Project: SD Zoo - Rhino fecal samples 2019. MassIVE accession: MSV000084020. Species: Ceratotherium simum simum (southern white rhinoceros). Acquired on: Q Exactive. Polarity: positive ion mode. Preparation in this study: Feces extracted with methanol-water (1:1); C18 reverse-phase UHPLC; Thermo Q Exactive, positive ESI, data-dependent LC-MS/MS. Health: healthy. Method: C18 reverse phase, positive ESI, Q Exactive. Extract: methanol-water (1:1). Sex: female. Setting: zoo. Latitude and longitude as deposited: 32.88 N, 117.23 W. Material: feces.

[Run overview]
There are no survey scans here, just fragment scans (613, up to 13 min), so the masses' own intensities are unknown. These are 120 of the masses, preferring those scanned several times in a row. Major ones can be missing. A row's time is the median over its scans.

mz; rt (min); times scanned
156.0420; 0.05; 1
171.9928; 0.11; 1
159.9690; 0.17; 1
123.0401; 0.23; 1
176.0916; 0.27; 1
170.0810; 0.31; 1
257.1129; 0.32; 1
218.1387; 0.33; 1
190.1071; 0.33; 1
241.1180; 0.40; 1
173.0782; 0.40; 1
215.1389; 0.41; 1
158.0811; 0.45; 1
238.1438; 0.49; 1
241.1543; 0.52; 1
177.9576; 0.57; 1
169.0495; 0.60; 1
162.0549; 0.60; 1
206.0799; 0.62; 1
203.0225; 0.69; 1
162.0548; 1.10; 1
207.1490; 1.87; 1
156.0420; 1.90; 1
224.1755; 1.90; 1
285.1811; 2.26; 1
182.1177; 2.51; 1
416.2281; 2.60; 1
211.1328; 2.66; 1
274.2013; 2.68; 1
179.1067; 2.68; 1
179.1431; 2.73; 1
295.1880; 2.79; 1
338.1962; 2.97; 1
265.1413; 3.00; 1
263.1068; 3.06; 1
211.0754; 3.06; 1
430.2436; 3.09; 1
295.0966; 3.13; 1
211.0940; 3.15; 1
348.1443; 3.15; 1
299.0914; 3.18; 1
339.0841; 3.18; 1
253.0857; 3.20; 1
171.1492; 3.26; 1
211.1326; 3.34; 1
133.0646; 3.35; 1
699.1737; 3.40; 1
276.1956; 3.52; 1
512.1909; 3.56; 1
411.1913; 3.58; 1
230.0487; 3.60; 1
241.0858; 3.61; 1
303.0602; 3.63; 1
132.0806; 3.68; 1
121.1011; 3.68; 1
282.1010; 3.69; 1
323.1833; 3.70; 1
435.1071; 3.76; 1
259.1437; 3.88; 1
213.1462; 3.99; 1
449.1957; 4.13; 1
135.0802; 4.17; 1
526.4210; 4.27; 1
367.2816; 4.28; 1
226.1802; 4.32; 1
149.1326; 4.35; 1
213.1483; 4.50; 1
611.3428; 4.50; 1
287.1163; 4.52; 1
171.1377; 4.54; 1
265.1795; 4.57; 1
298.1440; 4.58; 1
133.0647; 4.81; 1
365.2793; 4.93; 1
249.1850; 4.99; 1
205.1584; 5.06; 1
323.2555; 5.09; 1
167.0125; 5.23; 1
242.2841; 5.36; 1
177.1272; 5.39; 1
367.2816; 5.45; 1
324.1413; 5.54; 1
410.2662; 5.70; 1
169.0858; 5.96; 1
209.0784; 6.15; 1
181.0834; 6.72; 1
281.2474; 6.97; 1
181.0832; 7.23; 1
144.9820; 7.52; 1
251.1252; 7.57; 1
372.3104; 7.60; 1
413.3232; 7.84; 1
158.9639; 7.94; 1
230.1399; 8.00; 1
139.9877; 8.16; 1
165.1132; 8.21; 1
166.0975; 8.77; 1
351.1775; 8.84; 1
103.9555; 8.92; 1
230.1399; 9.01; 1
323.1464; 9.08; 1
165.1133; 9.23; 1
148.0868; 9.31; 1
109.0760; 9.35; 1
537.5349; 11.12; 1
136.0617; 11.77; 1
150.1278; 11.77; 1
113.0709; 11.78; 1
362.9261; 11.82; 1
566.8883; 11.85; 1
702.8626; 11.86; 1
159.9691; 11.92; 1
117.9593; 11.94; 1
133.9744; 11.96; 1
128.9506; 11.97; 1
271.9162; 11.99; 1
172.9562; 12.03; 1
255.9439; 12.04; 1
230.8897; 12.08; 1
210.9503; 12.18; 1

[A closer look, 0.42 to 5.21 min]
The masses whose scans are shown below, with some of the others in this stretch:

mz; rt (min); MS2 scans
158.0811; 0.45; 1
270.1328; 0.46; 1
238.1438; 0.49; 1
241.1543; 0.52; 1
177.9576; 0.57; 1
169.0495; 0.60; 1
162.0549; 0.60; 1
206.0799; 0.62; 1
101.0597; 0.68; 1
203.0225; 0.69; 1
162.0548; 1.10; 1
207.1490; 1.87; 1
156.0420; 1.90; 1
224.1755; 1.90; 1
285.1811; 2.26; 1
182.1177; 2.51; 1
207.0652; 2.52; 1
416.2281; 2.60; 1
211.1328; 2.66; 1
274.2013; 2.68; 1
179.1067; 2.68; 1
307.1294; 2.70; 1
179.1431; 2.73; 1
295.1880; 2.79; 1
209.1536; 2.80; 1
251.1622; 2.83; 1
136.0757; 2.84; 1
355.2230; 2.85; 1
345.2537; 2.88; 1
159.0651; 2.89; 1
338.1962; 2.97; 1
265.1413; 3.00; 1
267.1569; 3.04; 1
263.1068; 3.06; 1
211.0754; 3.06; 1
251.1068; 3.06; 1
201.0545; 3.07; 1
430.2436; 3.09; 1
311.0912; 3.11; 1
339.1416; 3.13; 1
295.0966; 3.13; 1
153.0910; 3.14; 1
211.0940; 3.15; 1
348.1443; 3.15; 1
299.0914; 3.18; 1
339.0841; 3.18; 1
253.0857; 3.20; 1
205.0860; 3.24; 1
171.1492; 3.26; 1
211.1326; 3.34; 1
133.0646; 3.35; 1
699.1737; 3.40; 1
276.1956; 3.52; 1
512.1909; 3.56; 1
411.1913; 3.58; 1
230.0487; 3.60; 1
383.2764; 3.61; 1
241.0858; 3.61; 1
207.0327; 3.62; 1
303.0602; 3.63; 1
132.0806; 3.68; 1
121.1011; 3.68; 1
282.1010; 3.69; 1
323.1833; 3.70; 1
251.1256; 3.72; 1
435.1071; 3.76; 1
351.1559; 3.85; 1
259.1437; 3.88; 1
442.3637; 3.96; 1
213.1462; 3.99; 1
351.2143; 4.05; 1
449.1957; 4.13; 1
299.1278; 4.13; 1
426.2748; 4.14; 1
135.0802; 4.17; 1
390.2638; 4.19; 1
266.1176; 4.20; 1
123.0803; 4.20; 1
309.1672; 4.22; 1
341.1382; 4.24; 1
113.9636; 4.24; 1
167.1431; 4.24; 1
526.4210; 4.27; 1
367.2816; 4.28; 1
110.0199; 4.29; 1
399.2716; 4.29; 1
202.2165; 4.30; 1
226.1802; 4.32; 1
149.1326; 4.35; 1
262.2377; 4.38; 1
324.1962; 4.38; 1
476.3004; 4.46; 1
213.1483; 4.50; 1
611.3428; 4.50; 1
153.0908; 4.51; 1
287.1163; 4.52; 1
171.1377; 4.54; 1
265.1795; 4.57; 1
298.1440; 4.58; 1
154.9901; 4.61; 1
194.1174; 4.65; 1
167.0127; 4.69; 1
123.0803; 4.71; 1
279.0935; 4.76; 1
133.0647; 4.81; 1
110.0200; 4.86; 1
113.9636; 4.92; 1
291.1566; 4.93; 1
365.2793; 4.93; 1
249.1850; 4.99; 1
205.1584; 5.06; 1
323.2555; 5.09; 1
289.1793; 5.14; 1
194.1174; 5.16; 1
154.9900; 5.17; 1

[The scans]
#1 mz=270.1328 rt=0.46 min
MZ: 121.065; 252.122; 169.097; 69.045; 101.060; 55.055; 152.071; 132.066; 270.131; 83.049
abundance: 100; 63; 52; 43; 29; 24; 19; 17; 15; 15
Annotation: C13H20NO5+; most likely C13H19NO5 as [M+H]+. No structure assigned. A better scan would help confirm this.
Peak formulas, by exact mass:
- m/z 270.131 C13H20NO5+ precursor
- m/z 252.122 C13H18NO4+ (H2O lost)
- m/z 152.071 C8H10NO2+ (C5H10O3 lost)
- m/z 132.066 C5H10NO3+ (C8H10O2 lost)
- m/z 121.065 C8H9O+ (C5H11NO4 lost)
- m/z 101.060 C5H9O2+ (C8H11NO3 lost)
- m/z 83.049 C5H7O+ (C8H13NO4 lost)
- m/z 55.055 C4H7+

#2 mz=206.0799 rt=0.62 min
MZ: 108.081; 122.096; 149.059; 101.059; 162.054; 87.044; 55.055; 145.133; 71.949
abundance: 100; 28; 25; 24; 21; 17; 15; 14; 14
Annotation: Low-mass fragments fit 122.096 C8H12N+, 108.081 C7H10N+, 101.059 C5H9O2+, 87.044 C4H7O2+, 55.055 C4H7+.

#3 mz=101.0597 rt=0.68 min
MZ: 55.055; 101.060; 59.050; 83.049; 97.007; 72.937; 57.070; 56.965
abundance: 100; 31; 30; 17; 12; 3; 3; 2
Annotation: The ion is C5H9O2+.
Peak formulas, by exact mass:
- m/z 101.060 C5H9O2+ precursor
- m/z 83.049 C5H7O+ (H2O lost)
- m/z 59.050 C3H7O+ (C2H2O lost)
- m/z 55.055 C4H7+ (CH2O2 lost)

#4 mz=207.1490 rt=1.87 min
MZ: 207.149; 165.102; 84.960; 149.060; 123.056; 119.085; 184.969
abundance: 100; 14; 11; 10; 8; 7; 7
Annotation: C12H19N2O+; most likely C12H18N2O as [M+H]+. No structure assigned.
Possible structures for C12H18N2O [M+H]+ (probability):
- Isoproturon, CC(C)c1ccc(NC(=O)N(C)C)cc1: 36%
- not listed: 64%
Peak formulas, by exact mass:
- m/z 207.149 C12H19N2O+ precursor
- m/z 165.102 C9H13N2O+ (C3H6 lost)
- m/z 123.056 C6H7N2O+ (C6H12 lost)
- m/z 119.085 C9H11+ (C3H8N2O lost)

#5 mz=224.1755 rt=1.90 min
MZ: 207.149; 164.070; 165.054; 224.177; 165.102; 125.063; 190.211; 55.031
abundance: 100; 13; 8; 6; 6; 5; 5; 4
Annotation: Appears at about the same time as scan 4, and together they fit one molecule, C12H18N2O, as [M+H]+ there and [M+NH4]+ here. That would make the ion C12H22N3O+.
Peak formulas, by exact mass:
- m/z 224.177 C12H22N3O+ precursor
- m/z 207.149 C12H19N2O+ (NH3 lost)
- m/z 165.102 C9H13N2O+ (C3H9N lost)

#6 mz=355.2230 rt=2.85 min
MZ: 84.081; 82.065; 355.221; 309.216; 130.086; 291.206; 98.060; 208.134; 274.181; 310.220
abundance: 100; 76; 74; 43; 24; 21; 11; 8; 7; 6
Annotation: Tentative composition C18H31N2O5+. Another ion of the same compound would help confirm this.
Peak formulas, by exact mass:
- m/z 355.221 C18H31N2O5+ precursor
- m/z 309.216 C17H29N2O3+ (CH2O2 lost)
- m/z 291.206 C17H27N2O2+ (CH2O2 + H2O lost)
- m/z 274.181 C17H24NO2+
- m/z 208.134 C12H18NO2+ (C6H13NO3 lost)
- m/z 130.086 C6H12NO2+
- m/z 98.060 C5H8NO+
- m/z 84.081 C5H10N+
- m/z 82.065 C5H8N+

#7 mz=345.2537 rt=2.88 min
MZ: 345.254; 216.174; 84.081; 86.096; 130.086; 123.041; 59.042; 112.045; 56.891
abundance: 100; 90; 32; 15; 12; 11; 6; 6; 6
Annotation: Candidate ion formulas, none certain: C21H33N2O2+, score 0.81. Top candidate: [M+H]+ of C21H32N2O2. Assuming C21H33N2O2+: assigned ions: 216.174 C15H22N+, 130.086 C6H12NO2+, 86.096 C5H12N+, 84.081 C5H10N+.

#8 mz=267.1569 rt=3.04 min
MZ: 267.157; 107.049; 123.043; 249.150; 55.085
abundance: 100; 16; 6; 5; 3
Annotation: C13H24NaO4+; most likely C13H24O4 as [M+Na]+. No structure assigned. Another ion of the same compound would help confirm this.
Peak formulas, by exact mass:
- m/z 267.157 C13H24NaO4+ precursor
- m/z 123.043 C7H7O2+
- m/z 107.049 C7H7O+

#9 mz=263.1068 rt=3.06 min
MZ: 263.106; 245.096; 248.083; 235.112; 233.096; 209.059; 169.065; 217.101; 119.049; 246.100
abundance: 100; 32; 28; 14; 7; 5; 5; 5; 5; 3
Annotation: The ion is C18H15O2+.
Peak formulas, by exact mass:
- m/z 263.106 C18H15O2+ precursor
- m/z 248.083 C17H12O2+•
- m/z 245.096 C18H13O+ (H2O lost)
- m/z 235.112 C17H15O+ (CO lost)
- m/z 233.096 C17H13O+ (CH2O lost)
- m/z 217.101 C17H13+ (CH2O2 lost)
- m/z 169.065 C12H9O+ (C6H6O lost)
- m/z 119.049 C8H7O+ (C10H8O lost)

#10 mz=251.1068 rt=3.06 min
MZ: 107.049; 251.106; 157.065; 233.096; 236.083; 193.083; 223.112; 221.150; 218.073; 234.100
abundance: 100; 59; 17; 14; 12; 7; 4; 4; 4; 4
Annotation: The ion is C17H15O2+.
Peak formulas, by exact mass:
- m/z 251.106 C17H15O2+ precursor
- m/z 236.083 C16H12O2+•
- m/z 233.096 C17H13O+ (H2O lost)
- m/z 223.112 C16H15O+ (CO lost)
- m/z 157.065 C11H9O+ (C6H6O lost)
- m/z 107.049 C7H7O+ (C10H8O lost)

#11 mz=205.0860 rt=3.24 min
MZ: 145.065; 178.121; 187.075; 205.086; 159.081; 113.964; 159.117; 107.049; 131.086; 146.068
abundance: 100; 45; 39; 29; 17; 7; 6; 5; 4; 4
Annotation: The ion is C12H13O3+.
Possible structures for C12H12O3 [M+H]+ (probability):
- 3-(3-oxo-1,2-dihydroinden-5-yl)propanoic acid, O=C(O)CCc1ccc2c(c1)C(=O)CC2: 4%
- 2-(6-methyl-3-oxo-1,2-dihydroinden-1-yl)acetic acid, Cc1ccc2c(c1)C(CC(=O)O)CC2=O: 4%
- 2-(5-methyl-3-oxo-1,2-dihydroinden-1-yl)acetic acid, Cc1ccc2c(c1)C(=O)CC2CC(=O)O: 3%
- not listed: 89%
Peak formulas, by exact mass:
- m/z 205.086 C12H13O3+ precursor
- m/z 187.075 C12H11O2+ (H2O lost)
- m/z 159.081 C11H11O+ (CH2O2 lost)
- m/z 145.065 C10H9O+ (C2H4O2 lost)
- m/z 131.086 C10H11+ (C2H2O3 lost)
- m/z 107.049 C7H7O+ (C5H6O2 lost)

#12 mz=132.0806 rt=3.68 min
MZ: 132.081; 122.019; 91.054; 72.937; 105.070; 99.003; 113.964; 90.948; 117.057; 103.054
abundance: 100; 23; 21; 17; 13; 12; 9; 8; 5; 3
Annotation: Tentative composition C9H10N+.

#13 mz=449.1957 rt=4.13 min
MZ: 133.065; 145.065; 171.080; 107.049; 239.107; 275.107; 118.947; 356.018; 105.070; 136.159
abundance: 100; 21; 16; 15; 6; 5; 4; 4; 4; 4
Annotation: C27H29O6+; most likely C27H28O6 as [M+H]+. No structure assigned.
Peak formulas, by exact mass:
- m/z 275.107 C19H15O2+ (C8H14O4 lost)
- m/z 239.107 C16H15O2+
- m/z 171.080 C12H11O+
- m/z 145.065 C10H9O+
- m/z 133.065 C9H9O+
- m/z 107.049 C7H7O+

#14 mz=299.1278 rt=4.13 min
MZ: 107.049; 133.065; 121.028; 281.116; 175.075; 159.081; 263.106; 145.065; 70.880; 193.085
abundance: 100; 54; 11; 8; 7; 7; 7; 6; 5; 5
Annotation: C18H19O4+; most likely C18H18O4 as [M+H]+. No structure assigned. Class: Furanoid lignans.
Peak formulas, by exact mass:
- m/z 193.085 C11H13O3+ (C7H6O lost)
- m/z 175.075 C11H11O2+ (C7H8O2 lost)
- m/z 159.081 C11H11O+ (C7H8O3 lost)
- m/z 145.065 C10H9O+ (C8H10O3 lost)
- m/z 133.065 C9H9O+ (C9H10O3 lost)
- m/z 121.028 C7H5O2+ (C11H14O2 lost)
- m/z 107.049 C7H7O+ (C11H12O3 lost)

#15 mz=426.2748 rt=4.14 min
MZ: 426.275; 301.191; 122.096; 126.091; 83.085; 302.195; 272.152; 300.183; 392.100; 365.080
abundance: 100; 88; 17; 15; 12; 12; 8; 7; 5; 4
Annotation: Tentative composition C25H36N3O3+.
Peak formulas, by exact mass:
- m/z 426.275 C25H36N3O3+ precursor
- m/z 301.191 C18H25N2O2+ (C7H11NO lost)
- m/z 126.091 C7H12NO+
- m/z 122.096 C8H12N+
- m/z 83.085 C6H11+

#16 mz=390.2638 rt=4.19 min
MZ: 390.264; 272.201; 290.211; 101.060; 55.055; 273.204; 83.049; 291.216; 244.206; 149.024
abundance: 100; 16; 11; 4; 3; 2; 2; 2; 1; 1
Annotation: The ion is C23H36NO4+. A better scan would help confirm this.
Peak formulas, by exact mass:
- m/z 390.264 C23H36NO4+ precursor
- m/z 290.211 C18H28NO2+ (C5H8O2 lost)
- m/z 272.201 C18H26NO+ (C5H10O3 lost)
- m/z 244.206 C17H26N+ (C6H10O4 lost)
- m/z 149.024 C8H5O3+
- m/z 101.060 C5H9O2+
- m/z 83.049 C5H7O+
- m/z 55.055 C4H7+

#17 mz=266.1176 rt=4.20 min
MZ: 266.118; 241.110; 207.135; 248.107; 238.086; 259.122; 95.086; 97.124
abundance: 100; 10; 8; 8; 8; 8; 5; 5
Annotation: Tentative composition C17H16NO2+.
Possible structures for C17H15NO2 [M+H]+ (probability):
- 2-(2-ethyl-6-methylphenyl)isoindole-1,3-dione, CCc1cccc(C)c1N1C(=O)c2ccccc2C1=O: 12%
- not listed: 88%
Peak formulas, by exact mass:
- m/z 266.118 C17H16NO2+ precursor
- m/z 248.107 C17H14NO+ (H2O lost)
- m/z 241.110 C15H15NO2+•
- m/z 238.086 C15H12NO2+ (C2H4 lost)
- m/z 95.086 C7H11+ (C10H5NO2 lost)

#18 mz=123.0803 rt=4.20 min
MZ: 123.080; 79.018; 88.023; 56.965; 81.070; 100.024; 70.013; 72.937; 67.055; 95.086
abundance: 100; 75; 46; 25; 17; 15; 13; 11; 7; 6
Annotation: C8H11O+; most likely C8H10O as [M+H]+. No structure assigned.

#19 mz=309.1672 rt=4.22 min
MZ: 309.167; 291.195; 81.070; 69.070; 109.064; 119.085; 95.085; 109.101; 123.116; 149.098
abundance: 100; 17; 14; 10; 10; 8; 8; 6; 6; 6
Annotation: Tentative composition C15H26NaO5+. A better scan would help confirm this.
Peak formulas, by exact mass:
- m/z 309.167 C15H26NaO5+ precursor
- m/z 123.116 C9H15+ (C6H11NaO5 lost)
- m/z 119.085 C9H11+
- m/z 109.101 C8H13+
- m/z 109.064 C7H9O+
- m/z 95.085 C7H11+
- m/z 81.070 C6H9+
- m/z 69.070 C5H9+

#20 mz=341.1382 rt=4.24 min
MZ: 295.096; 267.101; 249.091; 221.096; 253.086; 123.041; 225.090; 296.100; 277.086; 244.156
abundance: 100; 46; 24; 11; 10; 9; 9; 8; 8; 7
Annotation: The ion is C20H21O5+.
Peak formulas, by exact mass:
- m/z 295.096 C18H15O4+ (C2H6O lost)
- m/z 277.086 C18H13O3+
- m/z 267.101 C17H15O3+ (C3H6O2 lost)
- m/z 253.086 C16H13O3+ (C4H8O2 lost)
- m/z 249.091 C17H13O2+ (C3H8O3 lost)
- m/z 225.090 C15H13O2+ (C5H8O3 lost)
- m/z 221.096 C16H13O+ (C4H8O4 lost)

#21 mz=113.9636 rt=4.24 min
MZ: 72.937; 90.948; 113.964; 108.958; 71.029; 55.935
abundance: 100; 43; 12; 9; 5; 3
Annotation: Likely iron adduct ion: FeC2H4NO+.

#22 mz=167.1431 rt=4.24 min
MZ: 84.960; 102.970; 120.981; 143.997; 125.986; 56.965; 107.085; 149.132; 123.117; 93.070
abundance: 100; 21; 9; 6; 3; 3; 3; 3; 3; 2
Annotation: The ion is C11H19O+. Some main peaks are unassigned, so the spectrum may be mixed.

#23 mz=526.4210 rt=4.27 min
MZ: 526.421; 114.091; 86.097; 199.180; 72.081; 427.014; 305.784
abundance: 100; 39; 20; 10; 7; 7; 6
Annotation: Candidate ion formulas, none certain: C29H56N3O5+, score 0.60. Top candidate: [M+H]+ of C29H55N3O5. Assuming C29H56N3O5+: fragment formulas: 199.180 C11H23N2O+, 114.091 C6H12NO+, 86.097 C5H12N+, 72.081 C4H10N+.

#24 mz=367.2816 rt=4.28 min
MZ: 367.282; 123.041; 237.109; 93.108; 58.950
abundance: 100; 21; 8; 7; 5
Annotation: Tentative composition C20H40NaO4+.
Peak formulas, by exact mass:
- m/z 367.282 C20H40NaO4+ precursor
- m/z 123.041 C5H8NaO2+

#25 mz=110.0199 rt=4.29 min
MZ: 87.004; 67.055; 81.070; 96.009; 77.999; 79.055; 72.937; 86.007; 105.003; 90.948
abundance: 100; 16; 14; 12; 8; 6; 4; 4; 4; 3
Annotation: Unassigned.

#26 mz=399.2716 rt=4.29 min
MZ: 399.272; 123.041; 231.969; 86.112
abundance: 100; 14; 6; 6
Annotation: C20H40NaO6+; most likely C20H40O6 as [M+Na]+. No structure assigned.
Possible structures for C20H40O6 [M+Na]+ (probability):
- 2-(hydroxymethyl)-6-tetradecoxyoxane-3,4,5-triol, CCCCCCCCCCCCCCOC1OC(CO)C(O)C(O)C1O: 50%
- 2-(hydroxymethyl)-6-(2-pentylnonoxy)oxane-3,4,5-triol, CCCCCCCC(CCCCC)COC1OC(CO)C(O)C(O)C1O: 3%
- not listed: 47%
Peak formulas, by exact mass:
- m/z 399.272 C20H40NaO6+ precursor
- m/z 123.041 C5H8NaO2+

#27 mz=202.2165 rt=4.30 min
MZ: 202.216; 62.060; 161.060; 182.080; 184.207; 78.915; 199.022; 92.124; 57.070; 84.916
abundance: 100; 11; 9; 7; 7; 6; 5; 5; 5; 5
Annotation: The ion is C12H28NO+.

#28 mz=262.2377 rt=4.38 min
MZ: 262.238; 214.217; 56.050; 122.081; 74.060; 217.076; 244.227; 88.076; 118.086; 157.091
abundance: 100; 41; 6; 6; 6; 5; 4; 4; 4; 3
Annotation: Tentatively N,N-bis(2-hydroxyethyl)decan-1-amine oxide, CCCCCCCCCC[N+]([O-])(CCO)CCO or a related isomer (C14H31NO3, [M+H]+).
Peak formulas, by exact mass:
- m/z 262.238 C14H32NO3+ precursor
- m/z 244.227 C14H30NO2+ (H2O lost)
- m/z 214.217 C13H28NO+ (CH4O2 lost)
- m/z 122.081 C4H12NO3+ (C10H20 lost)
- m/z 118.086 C5H12NO2+ (C9H20O lost)
- m/z 88.076 C4H10NO+ (C10H22O2 lost)
- m/z 74.060 C3H8NO+ (C11H24O2 lost)
- m/z 56.050 C3H6N+

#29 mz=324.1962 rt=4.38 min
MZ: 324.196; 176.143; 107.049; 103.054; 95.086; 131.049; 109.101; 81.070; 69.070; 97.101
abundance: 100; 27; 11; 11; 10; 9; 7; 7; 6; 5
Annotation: The ion is C21H26NO2+. A better scan would help confirm this.
Peak formulas, by exact mass:
- m/z 324.196 C21H26NO2+ precursor
- m/z 176.143 C12H18N+ (C9H8O2 lost)
- m/z 131.049 C9H7O+ (C12H19NO lost)
- m/z 109.101 C8H13+
- m/z 107.049 C7H7O+
- m/z 103.054 C8H7+
- m/z 97.101 C7H13+
- m/z 95.086 C7H11+
- m/z 81.070 C6H9+
- m/z 69.070 C5H9+

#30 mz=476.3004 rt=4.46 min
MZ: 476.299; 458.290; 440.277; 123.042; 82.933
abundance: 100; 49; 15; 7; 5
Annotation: Tentative composition C27H42NO6+.
Peak formulas, by exact mass:
- m/z 476.299 C27H42NO6+ precursor
- m/z 458.290 C27H40NO5+ (H2O lost)

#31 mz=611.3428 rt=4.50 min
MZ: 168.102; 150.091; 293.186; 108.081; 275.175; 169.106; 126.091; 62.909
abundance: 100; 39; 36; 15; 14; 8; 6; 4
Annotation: Tentative composition C33H47N4O7+. Class: Tetrapyrroles and derivatives. A better scan would help confirm this.
Peak formulas, by exact mass:
- m/z 293.186 C16H25N2O3+
- m/z 275.175 C16H23N2O2+
- m/z 168.102 C9H14NO2+
- m/z 150.091 C9H12NO+
- m/z 126.091 C7H12NO+
- m/z 108.081 C7H10N+

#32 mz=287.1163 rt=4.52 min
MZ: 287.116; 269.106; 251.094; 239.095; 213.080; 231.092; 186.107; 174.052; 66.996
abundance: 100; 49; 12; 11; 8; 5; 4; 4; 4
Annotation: Likely metal adduct ion.

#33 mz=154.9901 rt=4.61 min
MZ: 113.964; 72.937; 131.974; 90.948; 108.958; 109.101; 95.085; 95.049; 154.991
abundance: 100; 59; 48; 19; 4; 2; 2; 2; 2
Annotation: Likely inorganic or metal-containing ion.

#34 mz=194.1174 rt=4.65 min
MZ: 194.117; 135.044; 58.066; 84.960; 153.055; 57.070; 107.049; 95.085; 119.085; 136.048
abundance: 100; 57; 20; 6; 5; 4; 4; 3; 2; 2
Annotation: [M]+ of C11H16NO2; best candidate, uncertain: (4-carboxyphenyl)methyl-trimethylazanium, C[N+](C)(C)Cc1ccc(C(=O)O)cc1.
Possible structures for C11H16NO2 [M]+ (probability):
- (4-carboxyphenyl)methyl-trimethylazanium, C[N+](C)(C)Cc1ccc(C(=O)O)cc1: 55%
- (3-carboxyphenyl)methyl-trimethylazanium, C[N+](C)(C)Cc1cccc(C(=O)O)c1: 6%
- not listed: 39%
Peak formulas, by exact mass:
- m/z 194.117 C11H16NO2+ precursor
- m/z 135.044 C8H7O2+ (C3H9N lost)
- m/z 107.049 C7H7O+ (C4H9NO lost)
- m/z 95.085 C7H11+ (C4H5NO2 lost)
- m/z 58.066 C3H8N+ (C8H8O2 lost)
- m/z 57.070 C4H9+ (C7H7NO2 lost)

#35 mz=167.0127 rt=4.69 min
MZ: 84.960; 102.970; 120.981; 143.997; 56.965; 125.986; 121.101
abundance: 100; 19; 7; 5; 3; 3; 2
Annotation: Likely inorganic or metal-containing ion.

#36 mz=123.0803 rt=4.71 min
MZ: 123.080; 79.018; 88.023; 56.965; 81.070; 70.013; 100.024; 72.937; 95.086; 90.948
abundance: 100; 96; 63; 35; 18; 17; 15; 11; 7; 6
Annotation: C8H11O+; most likely C8H10O as [M+H]+. No structure assigned.

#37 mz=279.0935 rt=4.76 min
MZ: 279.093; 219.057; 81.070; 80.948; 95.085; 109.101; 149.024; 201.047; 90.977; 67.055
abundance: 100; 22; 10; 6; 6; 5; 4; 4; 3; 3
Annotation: Tentative composition C18H16OP+. A better scan would help confirm this.

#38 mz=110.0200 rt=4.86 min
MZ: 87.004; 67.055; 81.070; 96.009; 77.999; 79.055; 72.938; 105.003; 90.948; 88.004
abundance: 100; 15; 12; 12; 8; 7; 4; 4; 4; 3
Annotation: No confident match or formula.

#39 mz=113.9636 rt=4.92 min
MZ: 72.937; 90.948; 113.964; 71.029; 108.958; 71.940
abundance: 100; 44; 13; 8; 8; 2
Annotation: Likely iron adduct ion: FeC2H4NO+.

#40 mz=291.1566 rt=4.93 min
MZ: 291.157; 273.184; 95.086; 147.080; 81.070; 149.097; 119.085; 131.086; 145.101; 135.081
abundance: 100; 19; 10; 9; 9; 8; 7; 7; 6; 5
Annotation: C15H24NaO4+; most likely C15H24O4 as [M+Na]+. No structure assigned.
Peak formulas, by exact mass:
- m/z 291.157 C15H24NaO4+ precursor
- m/z 149.097 C10H13O+ (C5H11NaO3 lost)
- m/z 147.080 C10H11O+
- m/z 145.101 C11H13+
- m/z 135.081 C9H11O+ (C6H13NaO3 lost)
- m/z 131.086 C10H11+
- m/z 119.085 C9H11+ (C6H13NaO4 lost)
- m/z 95.086 C7H11+ (C8H13NaO4 lost)
- m/z 81.070 C6H9+

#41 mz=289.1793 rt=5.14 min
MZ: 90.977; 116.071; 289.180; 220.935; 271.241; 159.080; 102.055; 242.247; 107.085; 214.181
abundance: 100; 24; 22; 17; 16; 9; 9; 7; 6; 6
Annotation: The ion is C18H25O3+. A better scan would help confirm this. Some main peaks are unassigned, so the spectrum may be mixed.

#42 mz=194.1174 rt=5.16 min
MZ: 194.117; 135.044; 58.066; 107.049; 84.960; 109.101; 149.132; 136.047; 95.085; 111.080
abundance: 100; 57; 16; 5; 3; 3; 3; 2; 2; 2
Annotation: [M]+ of C11H16NO2; best candidate, uncertain: (4-carboxyphenyl)methyl-trimethylazanium, C[N+](C)(C)Cc1ccc(C(=O)O)cc1.
Possible structures for C11H16NO2 [M]+ (probability):
- (4-carboxyphenyl)methyl-trimethylazanium, C[N+](C)(C)Cc1ccc(C(=O)O)cc1: 56%
- (3-carboxyphenyl)methyl-trimethylazanium, C[N+](C)(C)Cc1cccc(C(=O)O)c1: 6%
- not listed: 38%
Peak formulas, by exact mass:
- m/z 194.117 C11H16NO2+ precursor
- m/z 135.044 C8H7O2+ (C3H9N lost)
- m/z 109.101 C8H13+ (C3H3NO2 lost)
- m/z 107.049 C7H7O+ (C4H9NO lost)
- m/z 58.066 C3H8N+ (C8H8O2 lost)

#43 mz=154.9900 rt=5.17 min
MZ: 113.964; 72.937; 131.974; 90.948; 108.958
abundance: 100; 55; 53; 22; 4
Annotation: Likely inorganic or metal-containing ion.

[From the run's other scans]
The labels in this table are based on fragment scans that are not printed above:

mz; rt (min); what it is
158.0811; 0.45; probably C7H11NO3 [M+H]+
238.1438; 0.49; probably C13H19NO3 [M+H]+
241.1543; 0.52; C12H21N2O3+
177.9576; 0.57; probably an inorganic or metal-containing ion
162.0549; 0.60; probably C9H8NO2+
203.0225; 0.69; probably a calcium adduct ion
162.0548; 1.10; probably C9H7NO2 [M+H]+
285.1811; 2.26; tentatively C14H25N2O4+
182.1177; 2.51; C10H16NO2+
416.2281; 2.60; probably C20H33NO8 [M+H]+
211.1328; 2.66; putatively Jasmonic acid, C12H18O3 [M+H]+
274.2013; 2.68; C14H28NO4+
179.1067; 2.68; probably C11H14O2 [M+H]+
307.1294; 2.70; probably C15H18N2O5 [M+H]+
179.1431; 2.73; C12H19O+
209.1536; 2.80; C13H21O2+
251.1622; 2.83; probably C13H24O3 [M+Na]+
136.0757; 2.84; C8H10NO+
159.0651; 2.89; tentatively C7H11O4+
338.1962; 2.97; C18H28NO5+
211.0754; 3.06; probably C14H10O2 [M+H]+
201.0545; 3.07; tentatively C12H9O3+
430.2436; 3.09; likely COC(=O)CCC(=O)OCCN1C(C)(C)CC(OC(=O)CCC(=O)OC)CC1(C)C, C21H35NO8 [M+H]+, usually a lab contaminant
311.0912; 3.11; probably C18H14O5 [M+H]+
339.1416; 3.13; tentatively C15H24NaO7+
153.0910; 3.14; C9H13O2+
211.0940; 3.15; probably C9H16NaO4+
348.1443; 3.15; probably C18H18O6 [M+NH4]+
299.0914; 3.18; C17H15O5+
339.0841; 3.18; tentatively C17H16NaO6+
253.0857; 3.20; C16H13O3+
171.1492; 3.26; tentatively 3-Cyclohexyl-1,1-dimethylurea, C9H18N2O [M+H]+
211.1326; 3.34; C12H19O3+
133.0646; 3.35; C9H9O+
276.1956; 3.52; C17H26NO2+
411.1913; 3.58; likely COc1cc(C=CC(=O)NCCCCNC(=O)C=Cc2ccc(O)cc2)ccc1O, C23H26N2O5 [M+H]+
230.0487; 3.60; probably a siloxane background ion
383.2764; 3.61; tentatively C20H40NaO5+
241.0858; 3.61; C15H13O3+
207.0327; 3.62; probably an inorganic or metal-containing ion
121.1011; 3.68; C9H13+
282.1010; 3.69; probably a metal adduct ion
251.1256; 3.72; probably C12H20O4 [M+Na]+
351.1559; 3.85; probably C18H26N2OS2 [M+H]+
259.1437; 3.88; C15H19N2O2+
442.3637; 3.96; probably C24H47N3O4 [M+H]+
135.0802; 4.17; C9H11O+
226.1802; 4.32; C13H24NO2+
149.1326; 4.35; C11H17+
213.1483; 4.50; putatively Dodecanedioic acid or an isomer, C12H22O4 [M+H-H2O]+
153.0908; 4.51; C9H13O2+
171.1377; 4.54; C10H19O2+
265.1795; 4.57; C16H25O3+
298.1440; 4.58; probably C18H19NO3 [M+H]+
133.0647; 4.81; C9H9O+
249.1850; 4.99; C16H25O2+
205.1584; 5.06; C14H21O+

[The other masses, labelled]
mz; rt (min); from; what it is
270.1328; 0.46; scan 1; probably C13H19NO5 [M+H]+
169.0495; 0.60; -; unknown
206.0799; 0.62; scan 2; unknown
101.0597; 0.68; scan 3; C5H9O2+
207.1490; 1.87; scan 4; probably C12H18N2O [M+H]+
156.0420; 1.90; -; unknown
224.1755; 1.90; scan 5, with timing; probably [M+NH4]+ of the molecule that gives 207.1490 (C12H18N2O)
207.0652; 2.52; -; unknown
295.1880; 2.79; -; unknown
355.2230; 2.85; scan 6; tentatively C18H31N2O5+
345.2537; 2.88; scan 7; unknown
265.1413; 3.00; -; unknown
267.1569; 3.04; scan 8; probably C13H24O4 [M+Na]+
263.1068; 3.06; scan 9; C18H15O2+
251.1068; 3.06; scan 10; C17H15O2+
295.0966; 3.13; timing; probably [M+H-2H2O]+ of the molecule that gives 348.1443 (C18H18O6)
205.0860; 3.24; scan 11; C12H13O3+
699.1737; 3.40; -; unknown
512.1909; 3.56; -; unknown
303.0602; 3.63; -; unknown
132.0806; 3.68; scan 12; tentatively C9H10N+
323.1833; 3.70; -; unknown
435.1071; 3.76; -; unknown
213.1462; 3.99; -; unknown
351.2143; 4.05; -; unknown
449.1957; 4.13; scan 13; probably C27H28O6 [M+H]+
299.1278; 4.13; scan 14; probably C18H18O4 [M+H]+
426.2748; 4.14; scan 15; tentatively C25H36N3O3+
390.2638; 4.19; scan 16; probably C23H36NO4+
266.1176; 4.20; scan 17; tentatively C17H16NO2+
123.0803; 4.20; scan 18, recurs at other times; probably C8H10O [M+H]+ (perhaps background, or a peak's tail)
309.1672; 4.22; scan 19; tentatively C15H26NaO5+
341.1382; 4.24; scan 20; C20H21O5+
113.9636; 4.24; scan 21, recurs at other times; probably an iron adduct ion (perhaps background, or a peak's tail)
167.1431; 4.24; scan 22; probably C11H19O+ (the spectrum may be mixed)
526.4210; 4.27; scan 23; unknown
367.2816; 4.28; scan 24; tentatively C20H40NaO4+
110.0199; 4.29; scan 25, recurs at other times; unknown (perhaps background, or a peak's tail)
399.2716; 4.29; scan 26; probably C20H40O6 [M+Na]+
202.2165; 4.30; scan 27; probably C12H28NO+
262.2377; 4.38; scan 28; tentatively N,N-bis(2-hydroxyethyl)decan-1-amine oxide or an isomer, C14H31NO3 [M+H]+, usually a lab contaminant
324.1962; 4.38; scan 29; probably C21H26NO2+
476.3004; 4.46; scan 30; tentatively C27H42NO6+
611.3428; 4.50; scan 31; tentatively C33H47N4O7+
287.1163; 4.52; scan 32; probably a metal adduct ion
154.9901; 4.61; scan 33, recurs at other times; probably an inorganic or metal-containing ion (perhaps background, or a peak's tail)
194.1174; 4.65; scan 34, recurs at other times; tentatively (4-carboxyphenyl)methyl-trimethylazanium, C11H16NO2 [M]+, usually a lab contaminant (perhaps background, or a peak's tail)
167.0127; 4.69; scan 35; probably an inorganic or metal-containing ion
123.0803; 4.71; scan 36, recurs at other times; probably C8H10O [M+H]+ (perhaps background, or a peak's tail)
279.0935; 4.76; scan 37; tentatively C18H16OP+
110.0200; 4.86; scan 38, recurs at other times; unknown (perhaps background, or a peak's tail)
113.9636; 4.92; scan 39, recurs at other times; probably an iron adduct ion (perhaps background, or a peak's tail)
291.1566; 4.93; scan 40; probably C15H24O4 [M+Na]+
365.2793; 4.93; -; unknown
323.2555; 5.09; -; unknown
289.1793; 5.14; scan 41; probably C18H25O3+ (the spectrum may be mixed)
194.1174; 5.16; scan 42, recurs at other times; tentatively (4-carboxyphenyl)methyl-trimethylazanium, C11H16NO2 [M]+, usually a lab contaminant (perhaps background, or a peak's tail)
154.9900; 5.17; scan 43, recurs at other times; probably an inorganic or metal-containing ion (perhaps background, or a peak's tail)

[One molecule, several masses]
- At 1.87 min, 2 masses probably come from one molecule, C12H18N2O: 207.1490 [M+H]+ and 224.1755 [M+NH4]+.
- At 3.15 min, 2 masses probably come from one molecule, C18H18O6: 348.1443 [M+NH4]+ and 295.0966 [M+H-2H2O]+.